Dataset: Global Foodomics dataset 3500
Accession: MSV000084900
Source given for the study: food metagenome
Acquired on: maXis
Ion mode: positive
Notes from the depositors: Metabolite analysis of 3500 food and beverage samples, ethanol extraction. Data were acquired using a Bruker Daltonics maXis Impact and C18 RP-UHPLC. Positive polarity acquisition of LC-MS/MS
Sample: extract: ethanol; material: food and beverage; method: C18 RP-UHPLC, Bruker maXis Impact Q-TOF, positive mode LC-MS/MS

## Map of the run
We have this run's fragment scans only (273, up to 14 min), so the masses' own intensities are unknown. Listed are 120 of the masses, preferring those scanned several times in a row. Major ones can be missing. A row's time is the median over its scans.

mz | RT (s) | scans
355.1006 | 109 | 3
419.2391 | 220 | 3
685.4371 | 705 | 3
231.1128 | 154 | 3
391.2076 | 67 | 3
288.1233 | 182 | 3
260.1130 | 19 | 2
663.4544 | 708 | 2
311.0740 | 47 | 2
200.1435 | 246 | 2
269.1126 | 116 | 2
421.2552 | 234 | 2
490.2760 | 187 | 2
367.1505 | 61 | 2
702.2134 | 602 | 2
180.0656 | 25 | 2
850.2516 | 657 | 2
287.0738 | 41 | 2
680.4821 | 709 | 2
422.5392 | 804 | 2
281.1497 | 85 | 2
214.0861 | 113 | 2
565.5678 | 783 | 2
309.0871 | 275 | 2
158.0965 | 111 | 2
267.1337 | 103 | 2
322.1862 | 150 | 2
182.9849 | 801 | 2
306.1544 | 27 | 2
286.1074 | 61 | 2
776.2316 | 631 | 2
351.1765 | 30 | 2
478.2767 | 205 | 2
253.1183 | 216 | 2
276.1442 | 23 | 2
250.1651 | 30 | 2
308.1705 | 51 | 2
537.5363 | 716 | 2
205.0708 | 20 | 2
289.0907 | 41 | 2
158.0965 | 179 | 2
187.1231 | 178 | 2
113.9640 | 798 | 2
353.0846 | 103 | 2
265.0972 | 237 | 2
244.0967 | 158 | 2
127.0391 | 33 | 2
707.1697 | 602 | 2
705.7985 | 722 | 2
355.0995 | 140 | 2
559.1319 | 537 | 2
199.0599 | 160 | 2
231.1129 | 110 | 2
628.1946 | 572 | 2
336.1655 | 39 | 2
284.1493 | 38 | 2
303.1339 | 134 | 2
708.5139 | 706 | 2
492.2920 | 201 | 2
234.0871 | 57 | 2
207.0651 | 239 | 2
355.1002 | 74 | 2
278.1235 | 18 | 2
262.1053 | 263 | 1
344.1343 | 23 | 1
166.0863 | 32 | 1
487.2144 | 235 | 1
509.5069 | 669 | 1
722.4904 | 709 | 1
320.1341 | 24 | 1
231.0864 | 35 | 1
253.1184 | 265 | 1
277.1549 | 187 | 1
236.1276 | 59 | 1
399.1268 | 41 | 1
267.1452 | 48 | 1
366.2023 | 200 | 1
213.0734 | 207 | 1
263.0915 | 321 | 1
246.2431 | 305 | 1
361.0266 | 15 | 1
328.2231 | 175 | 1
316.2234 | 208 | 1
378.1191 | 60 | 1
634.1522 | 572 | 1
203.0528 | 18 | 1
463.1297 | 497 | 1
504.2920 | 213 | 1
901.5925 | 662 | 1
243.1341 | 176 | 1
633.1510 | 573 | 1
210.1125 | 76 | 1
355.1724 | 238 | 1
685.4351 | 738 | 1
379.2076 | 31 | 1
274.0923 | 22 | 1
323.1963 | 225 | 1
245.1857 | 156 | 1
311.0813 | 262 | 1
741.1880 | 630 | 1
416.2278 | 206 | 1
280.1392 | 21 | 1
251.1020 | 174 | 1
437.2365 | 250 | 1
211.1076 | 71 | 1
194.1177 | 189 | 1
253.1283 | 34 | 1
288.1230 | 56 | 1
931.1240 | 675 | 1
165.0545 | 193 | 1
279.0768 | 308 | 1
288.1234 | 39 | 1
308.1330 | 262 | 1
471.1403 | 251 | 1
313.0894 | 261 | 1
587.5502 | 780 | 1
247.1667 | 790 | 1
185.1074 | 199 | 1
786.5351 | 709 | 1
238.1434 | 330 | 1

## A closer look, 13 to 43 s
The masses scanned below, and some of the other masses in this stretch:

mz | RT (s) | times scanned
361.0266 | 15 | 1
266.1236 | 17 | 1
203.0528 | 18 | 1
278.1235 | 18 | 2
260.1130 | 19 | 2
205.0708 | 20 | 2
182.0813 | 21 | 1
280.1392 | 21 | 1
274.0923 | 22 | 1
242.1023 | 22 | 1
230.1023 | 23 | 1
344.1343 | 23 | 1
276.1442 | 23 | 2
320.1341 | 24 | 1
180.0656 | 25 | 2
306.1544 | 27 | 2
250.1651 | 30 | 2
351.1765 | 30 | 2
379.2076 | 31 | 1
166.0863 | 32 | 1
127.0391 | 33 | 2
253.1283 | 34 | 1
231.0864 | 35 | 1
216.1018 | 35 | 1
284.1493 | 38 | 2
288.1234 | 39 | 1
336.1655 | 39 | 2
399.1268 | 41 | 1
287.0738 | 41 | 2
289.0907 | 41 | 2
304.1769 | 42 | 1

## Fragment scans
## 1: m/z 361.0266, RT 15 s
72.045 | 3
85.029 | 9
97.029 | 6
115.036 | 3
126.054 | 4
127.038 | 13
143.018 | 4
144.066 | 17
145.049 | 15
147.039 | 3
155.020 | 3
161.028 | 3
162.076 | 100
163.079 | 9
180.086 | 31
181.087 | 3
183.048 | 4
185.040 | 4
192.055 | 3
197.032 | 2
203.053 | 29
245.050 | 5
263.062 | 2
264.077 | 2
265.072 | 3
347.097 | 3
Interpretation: Reads as inorganic or metal-containing ion. This scan alone may not settle the call.

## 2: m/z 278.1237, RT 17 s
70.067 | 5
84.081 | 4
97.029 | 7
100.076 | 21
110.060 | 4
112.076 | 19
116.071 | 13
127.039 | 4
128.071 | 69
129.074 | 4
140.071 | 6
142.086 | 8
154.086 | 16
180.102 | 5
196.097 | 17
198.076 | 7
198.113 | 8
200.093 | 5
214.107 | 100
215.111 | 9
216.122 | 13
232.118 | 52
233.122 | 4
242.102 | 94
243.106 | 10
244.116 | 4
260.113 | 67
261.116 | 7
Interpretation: C11H20NO7+; most likely C11H19NO7 as [M+H]+. No structure assigned. Likely class: Carboxylic acids and derivatives.
Fragment ions:
- 84.081 C5H10N+
- 97.029 C5H5O2+
- 100.076 C5H10NO+
- 110.060 C6H8NO+
- 112.076 C6H10NO+
- 116.071 C5H10NO2+
- 127.039 C6H7O3+
- 128.071 C6H10NO2+
- 140.071 C7H10NO2+
- 142.086 C7H12NO2+
- 154.086 C8H12NO2+
- 180.102 C10H14NO2+
- 196.097 C10H14NO3+
- 198.076 C9H12NO4+
- 198.113 C10H16NO3+ (loss of CH4O4)
- 200.093 C9H14NO4+ (loss of C2H6O3)
- 214.107 C10H16NO4+ (loss of CH2O2 + H2O)
- 216.122 C10H18NO4+ (loss of CH2O3)
- 232.118 C10H18NO5+ (loss of CH2O2)
- 242.102 C11H16NO5+ (loss of 2 H2O)
- 260.113 C11H18NO6+ (loss of H2O)
Structure candidates for C11H19NO7 [M+H]+, most likely first:
- 0.25 O=C(CN1CCCC1C(=O)O)C(O)C(O)C(O)CO
- 0.12 O=C(O)C1CCCN1CC1(O)OCC(O)C(O)C1O
- 0.07 N-(1-Deoxy-1-fructosyl)proline, O=C(O)C1CCCN1CC1(O)OC(CO)C(O)C1O
- 0.05 O=C(O)C1CCCN1C1C(O)OC(CO)C(O)C1O
- 0.51 something else

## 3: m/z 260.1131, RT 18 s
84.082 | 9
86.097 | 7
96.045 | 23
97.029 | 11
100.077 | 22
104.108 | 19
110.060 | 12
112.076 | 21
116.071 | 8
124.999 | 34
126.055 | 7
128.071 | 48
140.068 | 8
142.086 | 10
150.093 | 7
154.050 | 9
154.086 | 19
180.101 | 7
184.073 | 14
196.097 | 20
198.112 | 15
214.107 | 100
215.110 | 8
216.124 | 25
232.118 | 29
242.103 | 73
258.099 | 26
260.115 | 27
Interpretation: Appears at about the same time as scan 2, and together they fit one molecule, C11H19NO7, as [M+H]+ there and [M+H-H2O]+ here. The ion is then C11H18NO6+.
Fragment ions:
- 86.097 C5H12N+
- 96.045 C5H6NO+
- 97.029 C5H5O2+
- 100.077 C5H10NO+
- 104.108 C5H14NO+
- 110.060 C6H8NO+
- 112.076 C6H10NO+
- 116.071 C5H10NO2+
- 126.055 C6H8NO2+
- 128.071 C6H10NO2+
- 142.086 C7H12NO2+
- 154.050 C7H8NO3+
- 154.086 C8H12NO2+
- 180.101 C10H14NO2+ (loss of CH4O4)
- 196.097 C10H14NO3+ (loss of CH2O2 + H2O)
- 198.112 C10H16NO3+ (loss of CH2O3)
- 214.107 C10H16NO4+ (loss of CH2O2)
- 216.124 C10H18NO4+ (loss of CO2)
- 232.118 C10H18NO5+ (loss of CO)
- 242.103 C11H16NO5+ (loss of H2O)
- 260.115 C11H18NO6+ (precursor)

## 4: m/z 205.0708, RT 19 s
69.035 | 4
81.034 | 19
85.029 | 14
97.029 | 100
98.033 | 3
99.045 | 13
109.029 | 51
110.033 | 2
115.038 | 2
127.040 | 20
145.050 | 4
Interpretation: Ion formula C8H13O6+; adduct and structure open.
Fragment ions:
- 81.034 C5H5O+
- 85.029 C4H5O2+
- 97.029 C5H5O2+
- 99.045 C5H7O2+
- 109.029 C6H5O2+
- 127.040 C6H7O3+ (loss of C2H6O3)
- 145.050 C6H9O4+ (loss of C2H4O2)
Structure candidates, most likely first:
- 0.16 CC(=O)OC(CO)C(O)C(O)C(O)C=O as [M+H-H2O]+
- 0.10 CC(=O)OC1C(O)C2COC(O2)C1O as [M+H]+
- 0.08 CC(=O)OC1C2OCC(O2)C(O)C1O as [M+H]+
- 0.07 (2,4,5,6-tetrahydroxy-1-oxohexan-3-yl) acetate, CC(=O)OC(C(O)C=O)C(O)C(O)CO as [M+H-H2O]+
- 0.06 CC(=O)OCC1OC(O)(CO)C(O)C1O as [M+H-H2O]+
- 0.53 something else

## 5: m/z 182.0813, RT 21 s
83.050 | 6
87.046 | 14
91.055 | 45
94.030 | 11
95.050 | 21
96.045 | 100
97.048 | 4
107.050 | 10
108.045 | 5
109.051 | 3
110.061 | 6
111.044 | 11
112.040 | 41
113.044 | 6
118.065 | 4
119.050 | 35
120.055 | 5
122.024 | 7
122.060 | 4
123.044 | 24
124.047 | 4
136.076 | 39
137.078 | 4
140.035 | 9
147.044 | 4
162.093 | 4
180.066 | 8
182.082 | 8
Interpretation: Likely Tyrosine, NC(Cc1ccc(O)cc1)C(=O)O (C9H11NO3, [M+H]+). Likely class: Carboxylic acids and derivatives. This scan alone may not settle the call.
Fragment ions:
- 91.055 C7H7+ benzyl/tropylium
- 94.030 C5H4NO+ (loss of C4H8O2)
- 95.050 C6H7O+ (*c1ccc(O)cc1)
- 96.045 C5H6NO+ (loss of C4H6O2)
- 107.050 C7H7O+ hydroxybenzyl
- 108.045 C6H6NO+ (loss of C3H6O2)
- 111.044 C6H7O2+ (loss of C3H5NO)
- 112.040 C5H6NO2+ (loss of C4H6O)
- 119.050 C8H7O+ (loss of CH5NO2)
- 122.024 C6H4NO2+ (loss of C3H8O)
- 123.044 C7H7O2+ (loss of C2H5NO)
- 136.076 C8H10NO+ tyrosine immonium
- 140.035 C6H6NO3+ (loss of C3H6)
- 147.044 C9H7O2+ (loss of H2O + NH3)
- 182.082 C9H12NO3+ (precursor)
Structure candidates for C9H11NO3 [M+H]+, most likely first:
- 0.85 Tyrosine, NC(Cc1ccc(O)cc1)C(=O)O
- 0.15 something else

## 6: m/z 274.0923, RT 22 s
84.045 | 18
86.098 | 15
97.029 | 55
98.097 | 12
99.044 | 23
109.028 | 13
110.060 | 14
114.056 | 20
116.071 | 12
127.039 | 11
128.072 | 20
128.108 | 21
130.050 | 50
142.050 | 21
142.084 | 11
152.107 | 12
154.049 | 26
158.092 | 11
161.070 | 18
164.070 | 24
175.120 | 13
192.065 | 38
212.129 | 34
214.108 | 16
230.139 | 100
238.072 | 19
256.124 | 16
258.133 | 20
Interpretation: Ion formula C11H16NO7+; adduct and structure open. This scan alone may not settle the call.
Fragment ions:
- 84.045 C4H6NO+
- 97.029 C5H5O2+
- 98.097 C6H12N+
- 99.044 C5H7O2+
- 109.028 C6H5O2+
- 110.060 C6H8NO+
- 114.056 C5H8NO2+
- 116.071 C5H10NO2+
- 127.039 C6H7O3+
- 128.072 C6H10NO2+
- 128.108 C7H14NO+
- 130.050 C5H8NO3+
- 142.050 C6H8NO3+
- 152.107 C9H14NO+
- 154.049 C7H8NO3+
- 164.070 C9H10NO2+
- 192.065 C10H10NO3+
- 238.072 C11H12NO5+ (loss of 2 H2O)
Structure candidates for C11H17NO8 [M+H-H2O]+, most likely first:
- 0.07 O=C(O)C1CCC(=O)N1CC1(O)OCC(O)C(O)C1O
- 0.07 N-Fructosyl pyroglutamate, O=C(O)C1CCC(=O)N1CC1(O)OC(CO)C(O)C1O
- 0.86 something else

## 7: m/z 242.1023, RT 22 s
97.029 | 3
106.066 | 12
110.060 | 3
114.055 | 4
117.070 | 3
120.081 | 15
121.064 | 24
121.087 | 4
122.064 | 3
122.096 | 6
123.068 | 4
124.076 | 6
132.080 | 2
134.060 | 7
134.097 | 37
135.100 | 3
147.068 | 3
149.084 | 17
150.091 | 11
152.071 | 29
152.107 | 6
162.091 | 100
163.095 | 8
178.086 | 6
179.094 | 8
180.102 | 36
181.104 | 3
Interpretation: Tentative composition C11H16NO5+.
Fragment ions:
- 106.066 C7H8N+
- 120.081 C8H10N+
- 121.064 C8H9O+
- 122.096 C8H12N+
- 124.076 C7H10NO+
- 134.060 C8H8NO+
- 134.097 C9H12N+
- 149.084 C9H11NO+•
- 150.091 C9H12NO+ (loss of C2H4O4)
- 152.071 C8H10NO2+ (loss of C3H6O3)
- 152.107 C9H14NO+ (loss of C2H2O4)
- 162.091 C10H12NO+ (loss of CH4O4)
- 178.086 C10H12NO2+ (loss of CH2O2 + H2O)
- 180.102 C10H14NO2+ (loss of CH2O3)

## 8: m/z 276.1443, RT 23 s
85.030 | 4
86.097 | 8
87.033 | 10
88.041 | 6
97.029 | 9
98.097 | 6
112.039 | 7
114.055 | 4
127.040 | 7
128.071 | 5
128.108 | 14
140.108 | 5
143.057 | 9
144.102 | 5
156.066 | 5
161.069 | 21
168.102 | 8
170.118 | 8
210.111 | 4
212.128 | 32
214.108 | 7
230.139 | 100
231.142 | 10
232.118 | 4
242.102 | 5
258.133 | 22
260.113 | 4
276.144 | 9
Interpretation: Ion formula C12H22NO6+; adduct and structure open. Likely class: Carboxylic acids and derivatives.
Fragment ions:
- 86.097 C5H12N+
- 97.029 C5H5O2+
- 98.097 C6H12N+
- 112.039 C5H6NO2+
- 127.040 C6H7O3+
- 128.071 C6H10NO2+
- 128.108 C7H14NO+
- 144.102 C7H14NO2+
- 156.066 C7H10NO3+
- 168.102 C9H14NO2+
- 170.118 C9H16NO2+
- 212.128 C11H18NO3+ (loss of CH2O2 + H2O)
- 214.108 C10H16NO4+ (loss of C2H6O2)
- 230.139 C11H20NO4+ (loss of CH2O2)
- 232.118 C10H18NO5+ (loss of C2H4O)
- 242.102 C11H16NO5+
- 258.133 C12H20NO5+ (loss of H2O)
- 260.113 C11H18NO6+ (loss of CH4)
- 276.144 C12H22NO6+ (precursor)

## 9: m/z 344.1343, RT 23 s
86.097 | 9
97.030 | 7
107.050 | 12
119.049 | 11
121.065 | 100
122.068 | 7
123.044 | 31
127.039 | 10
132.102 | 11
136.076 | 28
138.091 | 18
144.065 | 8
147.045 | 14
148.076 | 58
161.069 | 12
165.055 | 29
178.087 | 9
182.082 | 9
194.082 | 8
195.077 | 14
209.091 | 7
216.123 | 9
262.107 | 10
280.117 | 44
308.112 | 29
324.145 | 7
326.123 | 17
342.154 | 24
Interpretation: Likely N-Fructosyl tyrosine, O=C(O)C(Cc1ccc(O)cc1)NCC1(O)OC(CO)C(O)C1O or a close isomer (C15H21NO8, [M+H]+). Likely class: Carboxylic acids and derivatives.
Fragment ions:
- 86.097 C5H12N+
- 119.049 C8H7O+
- 121.065 C8H9O+
- 123.044 C7H7O2+
- 127.039 C6H7O3+
- 132.102 C6H14NO2+
- 136.076 C8H10NO+
- 138.091 C8H12NO+
- 144.065 C6H10NO3+
- 147.045 C9H7O2+
- 148.076 C9H10NO+
- 165.055 C9H9O3+
- 178.087 C10H12NO2+
- 182.082 C9H12NO3+
- 194.082 C10H12NO3+
- 216.123 C10H18NO4+
- 262.107 C14H16NO4+
- 280.117 C14H18NO5+ (loss of CH2O2 + H2O)
- 308.112 C15H18NO6+ (loss of 2 H2O)
- 326.123 C15H20NO7+ (loss of H2O)
Structure candidates for C15H21NO8 [M+H]+, most likely first:
- 0.16 N-(1-deoxy-fructopyranos-1-yl)-tyrosine betaine, O=C(O)C(Cc1ccc(O)cc1)NCC1(O)OCC(O)C(O)C1O
- 0.16 N-Fructosyl tyrosine, O=C(O)C(Cc1ccc(O)cc1)NCC1(O)OC(CO)C(O)C1O
- 0.04 O=C(O)C(Cc1ccc(O)cc1)NCC(=O)C(O)C(O)C(O)CO
- 0.64 something else

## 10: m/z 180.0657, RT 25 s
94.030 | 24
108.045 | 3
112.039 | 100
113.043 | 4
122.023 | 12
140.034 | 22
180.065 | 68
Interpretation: C9H10NO3+; most likely C9H9NO3 as [M+H]+. No structure assigned. Likely class: Pyridines and derivatives.
Fragment ions:
- 94.030 C5H4NO+ (loss of C4H6O2)
- 112.039 C5H6NO2+ (loss of C4H4O)
- 122.023 C6H4NO2+ (loss of C3H6O)
- 140.034 C6H6NO3+ (loss of C3H4)
- 180.065 C9H10NO3+ (precursor)

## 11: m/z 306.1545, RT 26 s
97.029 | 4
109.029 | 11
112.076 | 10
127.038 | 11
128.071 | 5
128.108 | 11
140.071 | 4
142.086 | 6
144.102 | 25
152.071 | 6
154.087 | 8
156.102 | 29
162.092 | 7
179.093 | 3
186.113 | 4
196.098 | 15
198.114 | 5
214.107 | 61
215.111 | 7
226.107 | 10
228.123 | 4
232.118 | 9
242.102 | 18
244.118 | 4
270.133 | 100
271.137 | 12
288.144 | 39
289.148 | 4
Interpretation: C13H24NO7+; most likely C13H23NO7 as [M+H]+. No structure assigned. Likely class: Carboxylic acids and derivatives.
Fragment ions:
- 109.029 C6H5O2+
- 112.076 C6H10NO+
- 127.038 C6H7O3+
- 128.071 C6H10NO2+
- 128.108 C7H14NO+
- 142.086 C7H12NO2+
- 144.102 C7H14NO2+
- 152.071 C8H10NO2+
- 154.087 C8H12NO2+
- 156.102 C8H14NO2+
- 162.092 C10H12NO+
- 196.098 C10H14NO3+
- 198.114 C10H16NO3+
- 214.107 C10H16NO4+ (loss of C3H8O3)
- 226.107 C11H16NO4+
- 228.123 C11H18NO4+ (loss of C2H6O3)
- 232.118 C10H18NO5+ (loss of C3H6O2)
- 242.102 C11H16NO5+
- 270.133 C13H20NO5+ (loss of 2 H2O)
- 288.144 C13H22NO6+ (loss of H2O)
Structure candidates for C13H23NO7 [M+H]+, most likely first:
- 0.15 CCOC(=O)C1CCCN1CC(=O)C(O)C(O)C(O)CO (in silico)
- 0.03 CCOC(=O)C1CCCN1CC1(O)OC(CO)C(O)C1O (in silico)
- 0.03 CCOC(=O)C1CCCN1CC1(O)OCC(O)C(O)C1O (in silico)
- 0.79 something else

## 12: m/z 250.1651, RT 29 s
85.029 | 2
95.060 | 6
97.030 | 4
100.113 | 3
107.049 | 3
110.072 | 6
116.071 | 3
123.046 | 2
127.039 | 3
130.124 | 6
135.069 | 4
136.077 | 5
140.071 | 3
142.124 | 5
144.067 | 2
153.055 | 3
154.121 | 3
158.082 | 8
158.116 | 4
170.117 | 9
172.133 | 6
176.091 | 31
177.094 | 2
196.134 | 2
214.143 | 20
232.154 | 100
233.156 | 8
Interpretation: C11H24NO5+; most likely C11H23NO5 as [M+H]+. No structure assigned. Likely class: Organooxygen compounds.
Fragment ions:
- 136.077 C8H10NO+
- 142.124 C8H16NO+
- 170.117 C9H16NO2+
- 172.133 C9H18NO2+ (loss of C2H6O3)
- 176.091 C7H14NO4+ (loss of C4H10O)
- 214.143 C11H20NO3+ (loss of 2 H2O)
- 232.154 C11H22NO4+ (loss of H2O)
Structure candidates for C11H23NO5 [M+H]+, most likely first:
- 0.17 3,4,5,6-tetrahydroxy-2-(pentylamino)hexanal, CCCCCNC(C=O)C(O)C(O)C(O)CO
- 0.06 CC(C)CCNC(C=O)C(O)C(O)C(O)CO (in silico)
- 0.04 CC(C)CCNCC1OC(O)(CO)C(O)C1O
- 0.73 something else

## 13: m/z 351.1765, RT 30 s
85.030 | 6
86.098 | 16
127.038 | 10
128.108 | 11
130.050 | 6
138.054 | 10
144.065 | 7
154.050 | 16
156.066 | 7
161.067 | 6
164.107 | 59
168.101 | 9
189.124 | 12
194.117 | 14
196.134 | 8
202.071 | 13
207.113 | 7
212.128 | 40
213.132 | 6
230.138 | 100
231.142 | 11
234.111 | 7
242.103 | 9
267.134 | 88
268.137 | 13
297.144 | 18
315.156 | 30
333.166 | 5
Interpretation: C14H27N2O8+; most likely C14H26N2O8 as [M+H]+. No structure assigned. Likely class: Carboxylic acids and derivatives.
Fragment ions:
- 127.038 C6H7O3+
- 128.108 C7H14NO+
- 130.050 C5H8NO3+
- 138.054 C7H8NO2+
- 144.065 C6H10NO3+
- 154.050 C7H8NO3+
- 156.066 C7H10NO3+
- 164.107 C10H14NO+
- 168.101 C9H14NO2+
- 189.124 C8H17N2O3+
- 194.117 C11H16NO2+
- 196.134 C11H18NO2+
- 202.071 C8H12NO5+
- 207.113 C11H15N2O2+
- 212.128 C11H18NO3+
- 230.138 C11H20NO4+
- 234.111 C13H16NO3+
- 242.103 C11H16NO5+
- 267.134 C13H19N2O4+
- 297.144 C14H21N2O5+ (loss of 3 H2O)
- 315.156 C14H23N2O6+ (loss of 2 H2O)
- 333.166 C14H25N2O7+ (loss of H2O)
Structure candidates for C14H26N2O8 [M+H]+, most likely first:
- 0.10 CC(C)CC(NCC(=O)C(O)C(O)C(O)CO)C(=O)NCC(=O)O (in silico)
- 0.04 CCC(C)C(NCC(=O)C(O)C(O)C(O)CO)C(=O)NCC(=O)O (in silico)
- 0.86 something else

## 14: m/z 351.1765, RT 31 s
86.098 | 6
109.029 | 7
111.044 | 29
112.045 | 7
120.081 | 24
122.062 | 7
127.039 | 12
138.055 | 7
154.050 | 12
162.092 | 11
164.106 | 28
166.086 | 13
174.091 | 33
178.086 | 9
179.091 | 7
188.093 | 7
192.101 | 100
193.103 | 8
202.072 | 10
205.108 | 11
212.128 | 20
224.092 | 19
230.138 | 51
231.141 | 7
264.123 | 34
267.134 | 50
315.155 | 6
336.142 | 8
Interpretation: C14H27N2O8+; most likely C14H26N2O8 as [M+H]+. No structure assigned. Likely class: Carboxylic acids and derivatives. This scan alone may not settle the call.
Fragment ions:
- 109.029 C6H5O2+
- 111.044 C6H7O2+
- 120.081 C8H10N+
- 127.039 C6H7O3+
- 138.055 C7H8NO2+
- 154.050 C7H8NO3+
- 162.092 C10H12NO+
- 164.106 C10H14NO+
- 166.086 C9H12NO2+
- 174.091 C11H12NO+
- 178.086 C10H12NO2+
- 179.091 C7H15O5+
- 192.101 C11H14NO2+
- 202.072 C8H12NO5+
- 205.108 C9H17O5+
- 212.128 C11H18NO3+
- 224.092 C11H14NO4+
- 230.138 C11H20NO4+
- 267.134 C13H19N2O4+
- 315.155 C14H23N2O6+ (loss of 2 H2O)

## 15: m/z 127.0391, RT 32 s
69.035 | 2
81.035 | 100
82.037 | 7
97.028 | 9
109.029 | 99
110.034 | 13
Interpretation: Ion formula C6H7O3+; adduct and structure open. This scan alone may not settle the call.

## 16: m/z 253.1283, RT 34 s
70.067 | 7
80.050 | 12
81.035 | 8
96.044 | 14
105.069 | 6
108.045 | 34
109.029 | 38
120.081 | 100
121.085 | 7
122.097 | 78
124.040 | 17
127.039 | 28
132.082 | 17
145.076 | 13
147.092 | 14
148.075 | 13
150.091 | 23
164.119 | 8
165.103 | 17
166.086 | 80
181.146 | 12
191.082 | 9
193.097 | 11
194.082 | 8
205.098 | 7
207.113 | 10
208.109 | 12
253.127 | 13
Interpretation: C11H17N4O3+; most likely C11H16N4O3 as [M+H]+. No structure assigned.
Fragment ions:
- 80.050 C5H6N+
- 96.044 C5H6NO+
- 105.069 C8H9+
- 108.045 C6H6NO+
- 109.029 C6H5O2+
- 120.081 C8H10N+
- 122.097 C8H12N+
- 124.040 C6H6NO2+
- 127.039 C6H7O3+
- 132.082 C9H10N+
- 145.076 C9H9N2+
- 147.092 C9H11N2+
- 148.075 C9H10NO+
- 150.091 C9H12NO+
- 164.119 C9H14N3+ (loss of C2H3NO3)
- 165.103 C9H13N2O+ (loss of C2H4N2O2)
- 166.086 C9H12NO2+ (loss of C2H5N3O)
- 181.146 C9H17N4+ (loss of C2O3)
- 191.082 C10H11N2O2+ (loss of CH6N2O)
- 193.097 C10H13N2O2+ (loss of CH4N2O)
- 194.082 C10H12NO3+ (loss of CH5N3)
- 208.109 C10H14N3O2+ (loss of CH3NO)
- 253.127 C11H17N4O3+ (precursor)

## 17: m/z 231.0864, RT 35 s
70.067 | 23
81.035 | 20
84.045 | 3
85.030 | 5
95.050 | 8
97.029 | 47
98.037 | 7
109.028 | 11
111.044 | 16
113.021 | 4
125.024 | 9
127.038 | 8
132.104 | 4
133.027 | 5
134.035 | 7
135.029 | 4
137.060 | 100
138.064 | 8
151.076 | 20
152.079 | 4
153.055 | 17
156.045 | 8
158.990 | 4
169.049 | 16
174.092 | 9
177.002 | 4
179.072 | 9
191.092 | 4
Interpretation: Tentative composition C10H15O6+.
Fragment ions:
- 97.029 C5H5O2+
- 109.028 C6H5O2+
- 111.044 C6H7O2+
- 125.024 C6H5O3+
- 127.038 C6H7O3+
- 137.060 C8H9O2+ (loss of C2H6O4)
- 151.076 C9H11O2+ (loss of CH4O4)
- 153.055 C8H9O3+ (loss of C2H6O3)
- 169.049 C8H9O4+ (loss of C2H6O2)

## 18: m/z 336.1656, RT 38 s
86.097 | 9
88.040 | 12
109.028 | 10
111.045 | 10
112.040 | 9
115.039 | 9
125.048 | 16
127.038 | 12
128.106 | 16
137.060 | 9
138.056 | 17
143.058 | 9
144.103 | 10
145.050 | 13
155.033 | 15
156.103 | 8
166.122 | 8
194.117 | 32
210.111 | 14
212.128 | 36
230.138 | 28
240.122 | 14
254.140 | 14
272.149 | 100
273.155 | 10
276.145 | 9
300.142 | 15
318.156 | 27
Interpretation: C14H26NO8+; most likely C14H25NO8 as [M+H]+. No structure assigned. Likely class: Carboxylic acids and derivatives.
Fragment ions:
- 86.097 C5H12N+
- 88.040 C3H6NO2+
- 109.028 C6H5O2+
- 111.045 C6H7O2+
- 112.040 C5H6NO2+
- 115.039 C5H7O3+
- 125.048 C6H7NO2+•
- 128.106 C7H14NO+
- 137.060 C8H9O2+
- 138.056 C7H8NO2+
- 144.103 C7H14NO2+
- 145.050 C6H9O4+
- 155.033 C7H7O4+
- 166.122 C10H16NO+
- 194.117 C11H16NO2+
- 212.128 C11H18NO3+
- 230.138 C11H20NO4+
- 240.122 C12H18NO4+
- 254.140 C13H20NO4+
- 272.149 C13H22NO5+ (loss of CH2O2 + H2O)
- 276.145 C12H22NO6+ (loss of C2H4O2)
- 318.156 C14H24NO7+ (loss of H2O)

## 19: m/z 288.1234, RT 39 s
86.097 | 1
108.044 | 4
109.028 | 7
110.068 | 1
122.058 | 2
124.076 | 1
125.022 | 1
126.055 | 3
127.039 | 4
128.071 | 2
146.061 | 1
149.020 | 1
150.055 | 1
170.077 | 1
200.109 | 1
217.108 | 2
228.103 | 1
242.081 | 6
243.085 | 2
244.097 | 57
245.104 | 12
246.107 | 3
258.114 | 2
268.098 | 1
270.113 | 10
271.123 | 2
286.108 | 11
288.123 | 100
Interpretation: C16H18NO4+; most likely C16H17NO4 as [M+H]+. No structure assigned.
Fragment ions:
- 108.044 C6H6NO+
- 109.028 C6H5O2+
- 126.055 C6H8NO2+
- 127.039 C6H7O3+
- 128.071 C6H10NO2+
- 242.081 C14H12NO3+ (loss of C2H6O)
- 244.097 C14H14NO3+ (loss of C2H4O)
- 245.104 C14H15NO3+•
- 270.113 C16H16NO3+ (loss of H2O)
- 288.123 C16H18NO4+ (precursor)

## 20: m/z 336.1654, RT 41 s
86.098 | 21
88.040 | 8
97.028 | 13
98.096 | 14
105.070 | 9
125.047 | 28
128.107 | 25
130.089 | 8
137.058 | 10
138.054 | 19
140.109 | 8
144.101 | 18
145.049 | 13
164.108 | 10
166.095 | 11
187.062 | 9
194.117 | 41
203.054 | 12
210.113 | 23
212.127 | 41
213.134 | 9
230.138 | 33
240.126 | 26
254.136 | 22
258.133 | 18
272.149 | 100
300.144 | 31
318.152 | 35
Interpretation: C14H26NO8+; most likely C14H25NO8 as [M+H]+. No structure assigned. Likely class: Carboxylic acids and derivatives.
Fragment ions:
- 88.040 C3H6NO2+
- 97.028 C5H5O2+
- 98.096 C6H12N+
- 105.070 C8H9+
- 125.047 C6H7NO2+•
- 128.107 C7H14NO+
- 138.054 C7H8NO2+
- 145.049 C6H9O4+
- 194.117 C11H16NO2+
- 203.054 C8H11O6+
- 210.113 C11H16NO3+
- 212.127 C11H18NO3+
- 230.138 C11H20NO4+
- 258.133 C12H20NO5+ (loss of C2H6O3)
- 272.149 C13H22NO5+ (loss of CH2O2 + H2O)
- 300.144 C14H22NO6+ (loss of 2 H2O)

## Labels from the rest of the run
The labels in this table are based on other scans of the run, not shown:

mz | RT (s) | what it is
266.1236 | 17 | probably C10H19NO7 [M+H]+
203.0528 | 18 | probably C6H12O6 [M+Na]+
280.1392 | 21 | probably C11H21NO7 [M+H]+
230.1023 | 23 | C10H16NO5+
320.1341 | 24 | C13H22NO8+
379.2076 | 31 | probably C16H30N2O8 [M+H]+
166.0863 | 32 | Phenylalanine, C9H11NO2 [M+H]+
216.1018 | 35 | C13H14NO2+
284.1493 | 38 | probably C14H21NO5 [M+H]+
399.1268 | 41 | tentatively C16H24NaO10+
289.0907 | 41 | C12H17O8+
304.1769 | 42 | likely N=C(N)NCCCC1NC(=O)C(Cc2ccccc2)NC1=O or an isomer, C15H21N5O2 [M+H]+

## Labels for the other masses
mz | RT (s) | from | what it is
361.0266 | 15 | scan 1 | probably an inorganic or metal-containing ion
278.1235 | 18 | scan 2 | probably C11H19NO7 [M+H]+
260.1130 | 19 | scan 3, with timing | probably [M+H-H2O]+ of the molecule that gives 278.1235 (C11H19NO7)
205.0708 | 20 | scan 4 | C8H13O6+
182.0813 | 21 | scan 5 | likely Tyrosine, C9H11NO3 [M+H]+
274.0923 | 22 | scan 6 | probably C11H16NO7+
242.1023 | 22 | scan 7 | tentatively C11H16NO5+
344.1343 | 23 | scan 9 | likely N-Fructosyl tyrosine or an isomer, C15H21NO8 [M+H]+
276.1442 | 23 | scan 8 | C12H22NO6+
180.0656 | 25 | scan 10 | probably C9H9NO3 [M+H]+
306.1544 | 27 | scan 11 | probably C13H23NO7 [M+H]+
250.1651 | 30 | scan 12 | probably C11H23NO5 [M+H]+
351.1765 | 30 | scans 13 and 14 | probably C14H26N2O8 [M+H]+
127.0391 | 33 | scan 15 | probably C6H7O3+
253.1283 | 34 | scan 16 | probably C11H16N4O3 [M+H]+
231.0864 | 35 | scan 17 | tentatively C10H15O6+
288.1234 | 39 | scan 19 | probably C16H17NO4 [M+H]+
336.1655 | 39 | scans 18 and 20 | probably C14H25NO8 [M+H]+
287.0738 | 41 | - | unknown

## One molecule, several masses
- At 18 s, 2 masses probably come from one molecule, C11H19NO7: 278.1235 [M+H]+ and 260.1130 [M+H-H2O]+.